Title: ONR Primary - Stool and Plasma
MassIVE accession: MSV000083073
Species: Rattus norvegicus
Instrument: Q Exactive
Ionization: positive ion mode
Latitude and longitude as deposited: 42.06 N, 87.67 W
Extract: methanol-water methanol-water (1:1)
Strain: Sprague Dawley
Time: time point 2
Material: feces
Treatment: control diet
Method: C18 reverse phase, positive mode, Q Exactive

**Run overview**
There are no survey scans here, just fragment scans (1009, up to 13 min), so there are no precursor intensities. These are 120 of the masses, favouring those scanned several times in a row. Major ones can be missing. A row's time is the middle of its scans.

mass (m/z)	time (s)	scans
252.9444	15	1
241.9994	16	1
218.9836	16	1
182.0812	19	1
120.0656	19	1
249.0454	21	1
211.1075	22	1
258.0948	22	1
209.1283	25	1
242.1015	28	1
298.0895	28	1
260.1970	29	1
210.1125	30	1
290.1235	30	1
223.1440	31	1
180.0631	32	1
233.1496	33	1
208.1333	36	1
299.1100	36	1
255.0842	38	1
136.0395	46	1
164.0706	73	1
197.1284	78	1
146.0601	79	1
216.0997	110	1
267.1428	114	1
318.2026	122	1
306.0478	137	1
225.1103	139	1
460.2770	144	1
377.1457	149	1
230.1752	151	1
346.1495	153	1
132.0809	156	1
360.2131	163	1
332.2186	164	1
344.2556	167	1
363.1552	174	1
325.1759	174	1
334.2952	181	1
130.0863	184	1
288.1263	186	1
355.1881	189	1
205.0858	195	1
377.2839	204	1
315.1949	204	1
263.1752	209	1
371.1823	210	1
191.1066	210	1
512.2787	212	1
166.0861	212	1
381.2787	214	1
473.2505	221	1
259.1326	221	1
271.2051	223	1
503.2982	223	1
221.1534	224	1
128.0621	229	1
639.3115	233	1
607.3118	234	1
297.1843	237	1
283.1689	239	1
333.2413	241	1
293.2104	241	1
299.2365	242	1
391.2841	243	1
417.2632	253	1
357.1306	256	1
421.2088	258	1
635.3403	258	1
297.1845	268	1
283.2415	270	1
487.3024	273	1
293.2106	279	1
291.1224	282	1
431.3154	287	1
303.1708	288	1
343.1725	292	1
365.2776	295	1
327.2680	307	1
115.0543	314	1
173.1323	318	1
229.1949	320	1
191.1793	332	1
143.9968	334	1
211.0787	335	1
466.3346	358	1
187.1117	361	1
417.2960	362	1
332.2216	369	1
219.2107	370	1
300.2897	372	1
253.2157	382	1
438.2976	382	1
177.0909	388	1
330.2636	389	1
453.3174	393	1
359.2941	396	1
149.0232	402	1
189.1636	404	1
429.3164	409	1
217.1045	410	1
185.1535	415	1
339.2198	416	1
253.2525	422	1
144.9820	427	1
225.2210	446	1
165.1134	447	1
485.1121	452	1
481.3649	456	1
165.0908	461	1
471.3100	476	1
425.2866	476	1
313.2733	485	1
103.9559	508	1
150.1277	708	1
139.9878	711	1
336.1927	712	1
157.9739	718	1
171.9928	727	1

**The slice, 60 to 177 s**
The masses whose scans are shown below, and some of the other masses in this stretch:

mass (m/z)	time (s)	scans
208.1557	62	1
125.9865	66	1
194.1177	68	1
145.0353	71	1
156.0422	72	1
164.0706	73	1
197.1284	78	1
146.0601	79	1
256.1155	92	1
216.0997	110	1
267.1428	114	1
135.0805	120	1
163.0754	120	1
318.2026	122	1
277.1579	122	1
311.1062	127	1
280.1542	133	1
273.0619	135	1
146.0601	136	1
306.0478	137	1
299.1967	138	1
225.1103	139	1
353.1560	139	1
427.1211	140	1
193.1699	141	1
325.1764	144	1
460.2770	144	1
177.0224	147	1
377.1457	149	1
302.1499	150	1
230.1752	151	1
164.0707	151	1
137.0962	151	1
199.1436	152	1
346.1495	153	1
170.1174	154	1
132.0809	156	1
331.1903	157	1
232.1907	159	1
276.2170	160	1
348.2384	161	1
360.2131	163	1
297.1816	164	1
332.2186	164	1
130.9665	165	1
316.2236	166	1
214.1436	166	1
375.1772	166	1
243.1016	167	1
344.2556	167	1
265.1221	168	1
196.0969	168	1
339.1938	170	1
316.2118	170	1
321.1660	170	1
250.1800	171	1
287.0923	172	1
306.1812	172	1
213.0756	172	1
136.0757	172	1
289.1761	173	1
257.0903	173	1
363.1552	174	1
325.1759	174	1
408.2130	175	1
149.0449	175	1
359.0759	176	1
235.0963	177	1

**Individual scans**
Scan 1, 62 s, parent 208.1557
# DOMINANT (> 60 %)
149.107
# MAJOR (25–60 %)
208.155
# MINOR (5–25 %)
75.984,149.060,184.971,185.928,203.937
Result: C10H18N5+; most likely C10H17N5 as [M+H]+. No structure assigned. A better scan would help confirm this. Confidence 0.81.
Peak formulas, by exact mass: 208.155: C10H18N5+ precursor; 149.107: C9H13N2+ (CH5N3 lost)

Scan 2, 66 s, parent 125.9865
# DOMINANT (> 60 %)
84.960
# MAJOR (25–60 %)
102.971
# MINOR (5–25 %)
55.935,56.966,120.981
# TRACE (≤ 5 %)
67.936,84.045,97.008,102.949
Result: Probably not a sample metabolite as such: calcium adduct ion, CaC3H4NO2+. Confidence 0.65.

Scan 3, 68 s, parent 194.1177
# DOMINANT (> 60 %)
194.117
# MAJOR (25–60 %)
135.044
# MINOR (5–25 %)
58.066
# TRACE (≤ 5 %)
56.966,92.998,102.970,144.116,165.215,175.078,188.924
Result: C11H16NO2+; most likely C11H16NO2 as [M]+. No structure assigned. Confidence 0.75.
Possible structures for C11H16NO2 [M]+ (probability): (4-carboxyphenyl)methyl-trimethylazanium, C[N+](C)(C)Cc1ccc(C(=O)O)cc1: 0.48; (3-carboxyphenyl)methyl-trimethylazanium, C[N+](C)(C)Cc1cccc(C(=O)O)c1: 0.03; something else: 0.49
Peak formulas, by exact mass: 194.117: C11H16NO2+ precursor; 135.044: C8H7O2+ (C3H9N lost); 58.066: C3H8N+ (C8H8O2 lost)

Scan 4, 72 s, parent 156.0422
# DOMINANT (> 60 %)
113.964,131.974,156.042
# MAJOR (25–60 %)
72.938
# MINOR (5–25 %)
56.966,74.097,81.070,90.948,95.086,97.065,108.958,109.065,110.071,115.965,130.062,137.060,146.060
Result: Not annotated.

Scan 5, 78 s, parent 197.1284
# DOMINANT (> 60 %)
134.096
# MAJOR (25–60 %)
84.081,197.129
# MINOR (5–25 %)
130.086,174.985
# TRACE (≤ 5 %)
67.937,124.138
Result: [M+H]+ of C10H16N2O2, probably alpha-Amino-1H-pyrrole-1-hexanoic acid, NC(CCCCn1cccc1)C(=O)O. Confidence 0.72.
Possible structures for C10H16N2O2 [M+H]+ (probability): alpha-Amino-1H-pyrrole-1-hexanoic acid, NC(CCCCn1cccc1)C(=O)O: 0.72; something else: 0.28
Peak formulas, by exact mass: 197.129: C10H17N2O2+ precursor; 134.096: C9H12N+ (CH5NO2 lost); 130.086: C6H12NO2+ (*CCCCC(N)C(=O)O); 84.081: C5H10N+ (C5H7NO2 lost)

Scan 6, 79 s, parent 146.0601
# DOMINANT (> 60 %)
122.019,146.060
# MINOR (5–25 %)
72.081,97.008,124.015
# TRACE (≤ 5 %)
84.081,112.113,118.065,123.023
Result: Ion formula C9H8NO+; adduct and structure open. Much of the strong signal is not assigned to this ion.

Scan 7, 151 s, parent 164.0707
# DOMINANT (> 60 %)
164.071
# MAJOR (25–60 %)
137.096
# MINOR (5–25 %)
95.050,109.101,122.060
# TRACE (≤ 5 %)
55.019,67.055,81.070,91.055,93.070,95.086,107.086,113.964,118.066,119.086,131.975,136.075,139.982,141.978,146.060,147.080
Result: Ion formula C9H10NO2+; adduct and structure open. A better scan would help confirm this.

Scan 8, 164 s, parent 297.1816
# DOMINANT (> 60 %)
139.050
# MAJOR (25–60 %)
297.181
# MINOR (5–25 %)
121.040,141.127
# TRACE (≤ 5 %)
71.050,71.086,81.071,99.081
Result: Fragments with one fitting formula: 141.127 C9H17O+, 139.050 C6H7N2O2+. Candidate ion formulas, none certain: C15H25N2O4+, score 0.43.

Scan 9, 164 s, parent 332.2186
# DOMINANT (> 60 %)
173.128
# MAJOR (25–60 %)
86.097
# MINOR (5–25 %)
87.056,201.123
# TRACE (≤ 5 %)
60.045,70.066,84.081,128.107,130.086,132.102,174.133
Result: C15H30N3O5+; most likely C15H29N3O5 as [M+H]+. No structure assigned. Confidence 0.98. Class: Carboxylic acids and derivatives.
Possible structures for C15H29N3O5 [M+H]+ (probability): Ser-Ile-Ile, CCC(C)C(NC(=O)C(NC(=O)C(N)CO)C(C)CC)C(=O)O: 0.16; Ser-Ile-Leu, CCC(C)C(NC(=O)C(N)CO)C(=O)NC(CC(C)C)C(=O)O: 0.10; Ser-Leu-Leu, CC(C)CC(NC(=O)C(CC(C)C)NC(=O)C(N)CO)C(=O)O: 0.04; Ser-Leu-Ile, CCC(C)C(NC(=O)C(CC(C)C)NC(=O)C(N)CO)C(=O)O: 0.04; something else: 0.66
Peak formulas, by exact mass: 201.123: C9H17N2O3+ (C6H13NO2 lost); 173.128: C8H17N2O2+ (C7H13NO3 lost); 130.086: C6H12NO2+; 128.107: C7H14NO+; 87.056: C3H7N2O+; 86.097: C5H12N+; 60.045: C2H6NO+

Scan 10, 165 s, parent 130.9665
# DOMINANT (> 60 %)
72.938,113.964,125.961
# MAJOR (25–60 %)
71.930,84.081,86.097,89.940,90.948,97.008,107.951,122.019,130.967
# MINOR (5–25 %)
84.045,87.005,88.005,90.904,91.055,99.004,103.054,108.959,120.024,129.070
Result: Probably not a sample metabolite as such: iron adduct ion, FeC2H5NO2+. Confidence 0.97.

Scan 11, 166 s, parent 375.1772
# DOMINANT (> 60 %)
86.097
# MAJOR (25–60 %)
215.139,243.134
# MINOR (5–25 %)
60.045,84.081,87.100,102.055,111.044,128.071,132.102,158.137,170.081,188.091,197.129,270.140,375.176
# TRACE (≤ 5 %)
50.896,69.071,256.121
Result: Fragments with one fitting formula: 170.081 C8H12NO3+, 132.102 C6H14NO2+, 128.071 C6H10NO2+, 111.044 C6H7O2+, 102.055 C4H8NO2+, 86.097 C5H12N+, 84.081 C5H10N+. Often a marker: 86.097 (leucine or isoleucine immonium); isomers are possible.

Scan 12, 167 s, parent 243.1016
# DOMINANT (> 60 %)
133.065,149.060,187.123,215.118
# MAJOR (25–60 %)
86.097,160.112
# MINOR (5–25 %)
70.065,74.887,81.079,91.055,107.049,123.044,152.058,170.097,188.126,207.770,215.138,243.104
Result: Fragments with one fitting formula: 170.097 C12H12N+, 123.044 C7H7O2+, 107.049 C7H7O+, 91.055 C7H7+, 86.097 C5H12N+, 70.065 C4H8N+. Often a marker: 86.097 (leucine or isoleucine immonium); isomers are possible.

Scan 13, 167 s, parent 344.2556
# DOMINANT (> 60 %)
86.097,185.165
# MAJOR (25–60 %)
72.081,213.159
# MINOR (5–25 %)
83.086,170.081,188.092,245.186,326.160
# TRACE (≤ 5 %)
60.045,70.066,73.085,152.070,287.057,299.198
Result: C17H34N3O4+; most likely C17H33N3O4 as [M+H]+. No structure assigned. Confidence 0.96.
Possible structures for C17H33N3O4 [M+H]+ (probability): Val-Ile-Ile, CCC(C)C(NC(=O)C(NC(=O)C(N)C(C)C)C(C)CC)C(=O)O: 0.06; Val-Ile-Leu, CCC(C)C(NC(=O)C(N)C(C)C)C(=O)NC(CC(C)C)C(=O)O: 0.04; Val-Leu-Ile, CCC(C)C(NC(=O)C(CC(C)C)NC(=O)C(N)C(C)C)C(=O)O: 0.03; something else: 0.87
Peak formulas, by exact mass: 245.186: C12H25N2O3+ (C5H9NO lost); 213.159: C11H21N2O2+ (C6H13NO2 lost); 188.092: C8H14NO4+ (C9H20N2 lost); 185.165: C10H21N2O+ (C7H13NO3 lost); 170.081: C8H12NO3+ (C9H22N2O lost); 152.070: C8H10NO2+; 86.097: C5H12N+; 83.086: C6H11+; 72.081: C4H10N+; 70.066: C4H8N+

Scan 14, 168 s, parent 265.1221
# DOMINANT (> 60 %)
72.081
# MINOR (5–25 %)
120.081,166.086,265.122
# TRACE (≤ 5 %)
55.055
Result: Fragments with one fitting formula: 120.081 C8H10N+, 72.081 C4H10N+. Candidate ion formulas, none certain: C10H21N2O4S+, score 0.14.

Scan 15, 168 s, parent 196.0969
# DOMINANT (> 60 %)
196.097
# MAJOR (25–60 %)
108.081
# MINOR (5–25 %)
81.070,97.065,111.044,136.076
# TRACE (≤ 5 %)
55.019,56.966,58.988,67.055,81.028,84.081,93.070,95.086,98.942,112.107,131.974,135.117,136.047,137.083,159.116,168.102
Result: Ion formula C10H14NO3+; adduct and structure open. A better scan would help confirm this. Confidence 0.96.
Possible structures for C10H13NO3 [M+H]+ (probability): 3-(5-formyl-2,4-dimethyl-1H-pyrrol-3-yl)propanoic acid, Cc1[nH]c(C=O)c(C)c1CCC(=O)O: 0.21; something else: 0.79
Peak formulas, by exact mass: 196.097: C10H14NO3+ precursor; 168.102: C9H14NO2+ (CO lost); 136.076: C8H10NO+ (C2H4O2 lost); 111.044: C6H7O2+ (C4H7NO lost); 108.081: C7H10N+ (C3H4O3 lost); 97.065: C6H9O+ (C4H5NO2 lost); 95.086: C7H11+ (C3H3NO3 lost); 93.070: C7H9+ (C3H5NO3 lost); 84.081: C5H10N+ (C5H4O3 lost); 81.070: C6H9+ (C4H5NO3 lost); 67.055: C5H7+ (C5H7NO3 lost); 55.019: C3H3O+ (C7H11NO2 lost)

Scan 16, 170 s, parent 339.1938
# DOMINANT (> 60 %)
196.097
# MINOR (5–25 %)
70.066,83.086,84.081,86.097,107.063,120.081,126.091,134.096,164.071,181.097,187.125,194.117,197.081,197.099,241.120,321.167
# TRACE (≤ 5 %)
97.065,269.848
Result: Fragments with one fitting formula: 134.096 C9H12N+, 126.091 C7H12NO+, 120.081 C8H10N+, 86.097 C5H12N+, 84.081 C5H10N+, 83.086 C6H11+, 70.066 C4H8N+.

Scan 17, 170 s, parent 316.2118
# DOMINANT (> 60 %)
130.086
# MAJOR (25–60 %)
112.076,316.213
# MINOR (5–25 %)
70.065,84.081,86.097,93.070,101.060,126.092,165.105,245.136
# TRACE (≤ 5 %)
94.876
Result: C16H30NO5+; most likely C16H29NO5 as [M+H]+. No structure assigned. Confidence 0.71.
Peak formulas, by exact mass: 316.213: C16H30NO5+ precursor; 130.086: C6H12NO2+ (C10H18O3 lost); 126.092: C7H12NO+ (C9H18O4 lost); 112.076: C6H10NO+; 101.060: C5H9O2+; 93.070: C7H9+; 86.097: C5H12N+; 84.081: C5H10N+; 70.065: C4H8N+

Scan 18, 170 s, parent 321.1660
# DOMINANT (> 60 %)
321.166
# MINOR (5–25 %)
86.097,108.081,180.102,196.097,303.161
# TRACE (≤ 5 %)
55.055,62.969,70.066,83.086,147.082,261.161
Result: Fragments with one fitting formula: 108.081 C7H10N+, 83.086 C6H11+, 70.066 C4H8N+. Often a marker: 70.066 (proline immonium); isomers are possible.

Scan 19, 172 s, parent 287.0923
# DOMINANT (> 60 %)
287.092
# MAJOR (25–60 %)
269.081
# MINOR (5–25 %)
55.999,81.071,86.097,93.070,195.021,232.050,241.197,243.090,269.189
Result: Fragments with one fitting formula: 93.070 C7H9+, 86.097 C5H12N+. Often a marker: 86.097 (leucine or isoleucine immonium); isomers are possible.

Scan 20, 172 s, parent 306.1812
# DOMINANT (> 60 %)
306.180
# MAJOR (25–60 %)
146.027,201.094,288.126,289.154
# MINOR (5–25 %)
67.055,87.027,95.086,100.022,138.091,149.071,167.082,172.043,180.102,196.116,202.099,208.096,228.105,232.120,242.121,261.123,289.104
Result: Tentative composition C16H24N3O3+. A better scan would help confirm this.

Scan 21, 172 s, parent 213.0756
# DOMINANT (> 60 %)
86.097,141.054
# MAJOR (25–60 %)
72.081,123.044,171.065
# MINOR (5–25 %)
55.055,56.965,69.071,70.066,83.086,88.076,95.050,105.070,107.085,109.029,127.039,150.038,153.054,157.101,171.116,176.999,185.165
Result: Precursor loses C2H2O to 171.065, C2H4O2 to 153.054. Fragments with one fitting formula: 153.054 C8H9O3+, 141.054 C7H9O3+, 127.039 C6H7O3+, 123.044 C7H7O2+, 109.029 C6H5O2+, 107.085 C8H11+, 105.070 C8H9+, 95.050 C6H7O+, 83.086 C6H11+, 70.066 C4H8N+. Often a marker: 70.066 (proline immonium); isomers are possible.

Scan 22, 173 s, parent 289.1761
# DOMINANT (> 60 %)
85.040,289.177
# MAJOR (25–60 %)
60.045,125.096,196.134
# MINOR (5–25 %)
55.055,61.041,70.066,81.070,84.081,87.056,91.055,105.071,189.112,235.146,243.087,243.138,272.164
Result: Precursor loses 3 H2O to 235.146. Fragments with one fitting formula: 125.096 C8H13O+, 87.056 C3H7N2O+, 85.040 C3H5N2O+, 84.081 C5H10N+, 81.070 C6H9+, 70.066 C4H8N+, 55.055 C4H7+. Often a marker: 84.081 (lysine or pipecolate immonium), 70.066 (proline immonium); isomers are possible.

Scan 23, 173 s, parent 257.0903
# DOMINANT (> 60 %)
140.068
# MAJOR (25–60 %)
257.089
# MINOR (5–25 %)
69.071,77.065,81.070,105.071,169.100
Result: Tentative composition C12H14N2NaO3+. This ion alone may not settle the call.

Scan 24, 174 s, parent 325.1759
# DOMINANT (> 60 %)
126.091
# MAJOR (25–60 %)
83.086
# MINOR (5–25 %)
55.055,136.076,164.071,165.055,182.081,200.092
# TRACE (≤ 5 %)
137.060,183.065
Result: Tentative composition C16H25N2O5+. Confidence 0.58.
Peak formulas, by exact mass: 200.092: C9H14NO4+ (C7H11NO lost); 182.081: C9H12NO3+ (C7H13NO2 lost); 165.055: C9H9O3+ (C7H16N2O2 lost); 164.071: C9H10NO2+ (C7H15NO3 lost); 136.076: C8H10NO+ (C8H15NO4 lost); 126.091: C7H12NO+ (C9H13NO4 lost); 83.086: C6H11+; 55.055: C4H7+

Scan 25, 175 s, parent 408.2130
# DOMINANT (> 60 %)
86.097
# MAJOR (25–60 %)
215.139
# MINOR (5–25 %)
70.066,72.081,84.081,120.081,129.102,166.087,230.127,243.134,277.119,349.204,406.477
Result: [M+H]+ of C20H29N3O6; a weak lead is Ile-Glu-Phe, CCC(C)C(N)C(=O)NC(CCC(=O)O)C(=O)NC(Cc1ccccc1)C(=O)O or something close to it. Confidence 0.52.
Possible structures for C20H29N3O6 [M+H]+ (probability): Ile-Glu-Phe, CCC(C)C(N)C(=O)NC(CCC(=O)O)C(=O)NC(Cc1ccccc1)C(=O)O: 0.34; Leu-Glu-Phe, CC(C)CC(N)C(=O)NC(CCC(=O)O)C(=O)NC(Cc1ccccc1)C(=O)O: 0.09; Glu-Ile-Phe, CCC(C)C(NC(=O)C(N)CCC(=O)O)C(=O)NC(Cc1ccccc1)C(=O)O: 0.04; something else: 0.53
Peak formulas, by exact mass: 277.119: C14H17N2O4+ (C6H13NO2 lost); 243.134: C11H19N2O4+ (C9H11NO2 lost); 215.139: C10H19N2O3+ (C10H11NO3 lost); 166.087: C9H12NO2+; 129.102: C6H13N2O+; 120.081: C8H10N+; 86.097: C5H12N+; 84.081: C5H10N+; 72.081: C4H10N+; 70.066: C4H8N+

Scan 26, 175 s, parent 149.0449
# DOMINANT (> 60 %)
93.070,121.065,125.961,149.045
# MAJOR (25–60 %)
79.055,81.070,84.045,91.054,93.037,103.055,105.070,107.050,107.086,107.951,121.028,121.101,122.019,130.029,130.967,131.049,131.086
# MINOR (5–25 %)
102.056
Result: Fragments with one fitting formula: 84.045 C4H6NO+. Often a marker: 84.045 (glutamate or glutamine fragment); isomers are possible.

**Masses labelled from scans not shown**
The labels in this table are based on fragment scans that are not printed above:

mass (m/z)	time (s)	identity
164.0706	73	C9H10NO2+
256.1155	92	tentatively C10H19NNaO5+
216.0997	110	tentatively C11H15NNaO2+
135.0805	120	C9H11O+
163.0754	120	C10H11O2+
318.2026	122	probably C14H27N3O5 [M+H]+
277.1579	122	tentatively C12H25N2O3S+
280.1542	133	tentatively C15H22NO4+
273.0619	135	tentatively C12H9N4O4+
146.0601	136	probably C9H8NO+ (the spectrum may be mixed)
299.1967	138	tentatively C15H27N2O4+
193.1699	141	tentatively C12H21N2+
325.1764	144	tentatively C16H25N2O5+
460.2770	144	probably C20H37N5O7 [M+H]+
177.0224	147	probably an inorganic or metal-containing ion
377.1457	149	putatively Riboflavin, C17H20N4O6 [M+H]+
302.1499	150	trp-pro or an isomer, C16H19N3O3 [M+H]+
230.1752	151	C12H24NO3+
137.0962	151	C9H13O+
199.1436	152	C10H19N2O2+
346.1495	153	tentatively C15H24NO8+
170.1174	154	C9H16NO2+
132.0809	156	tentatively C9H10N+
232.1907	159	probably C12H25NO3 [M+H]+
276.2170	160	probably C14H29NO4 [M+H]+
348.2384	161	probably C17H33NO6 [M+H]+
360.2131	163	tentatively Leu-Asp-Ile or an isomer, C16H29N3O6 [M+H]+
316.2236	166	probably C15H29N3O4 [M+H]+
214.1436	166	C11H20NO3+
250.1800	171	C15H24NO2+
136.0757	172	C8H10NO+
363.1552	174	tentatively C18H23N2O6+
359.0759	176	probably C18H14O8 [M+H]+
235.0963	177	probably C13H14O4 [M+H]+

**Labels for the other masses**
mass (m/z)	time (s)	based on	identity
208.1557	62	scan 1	probably C10H17N5 [M+H]+
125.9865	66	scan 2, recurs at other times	probably a calcium adduct ion (perhaps background, or a peak's tail)
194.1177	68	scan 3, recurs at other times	probably C11H16NO2 [M]+ (perhaps background, or a peak's tail)
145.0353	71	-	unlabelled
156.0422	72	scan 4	unlabelled
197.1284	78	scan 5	likely alpha-Amino-1H-pyrrole-1-hexanoic acid, C10H16N2O2 [M+H]+
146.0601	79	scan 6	probably C9H8NO+ (the spectrum may be mixed)
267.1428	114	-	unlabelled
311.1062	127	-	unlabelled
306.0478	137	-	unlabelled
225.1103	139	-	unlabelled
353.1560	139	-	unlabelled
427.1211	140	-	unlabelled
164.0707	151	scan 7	probably C9H10NO2+
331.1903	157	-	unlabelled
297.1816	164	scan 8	unlabelled
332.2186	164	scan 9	probably C15H29N3O5 [M+H]+
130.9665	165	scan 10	probably an iron adduct ion
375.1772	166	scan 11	unlabelled
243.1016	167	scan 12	unlabelled
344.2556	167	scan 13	probably C17H33N3O4 [M+H]+
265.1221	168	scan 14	unlabelled
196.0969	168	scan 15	probably C10H14NO3+
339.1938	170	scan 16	unlabelled
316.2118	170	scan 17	probably C16H29NO5 [M+H]+
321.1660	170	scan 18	unlabelled
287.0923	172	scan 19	unlabelled
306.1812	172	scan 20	tentatively C16H24N3O3+
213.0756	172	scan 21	unlabelled
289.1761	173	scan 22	unlabelled
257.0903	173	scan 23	tentatively C12H14N2NaO3+
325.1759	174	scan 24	tentatively C16H25N2O5+
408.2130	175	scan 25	tentatively Ile-Glu-Phe or an isomer, C20H29N3O6 [M+H]+
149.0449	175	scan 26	unlabelled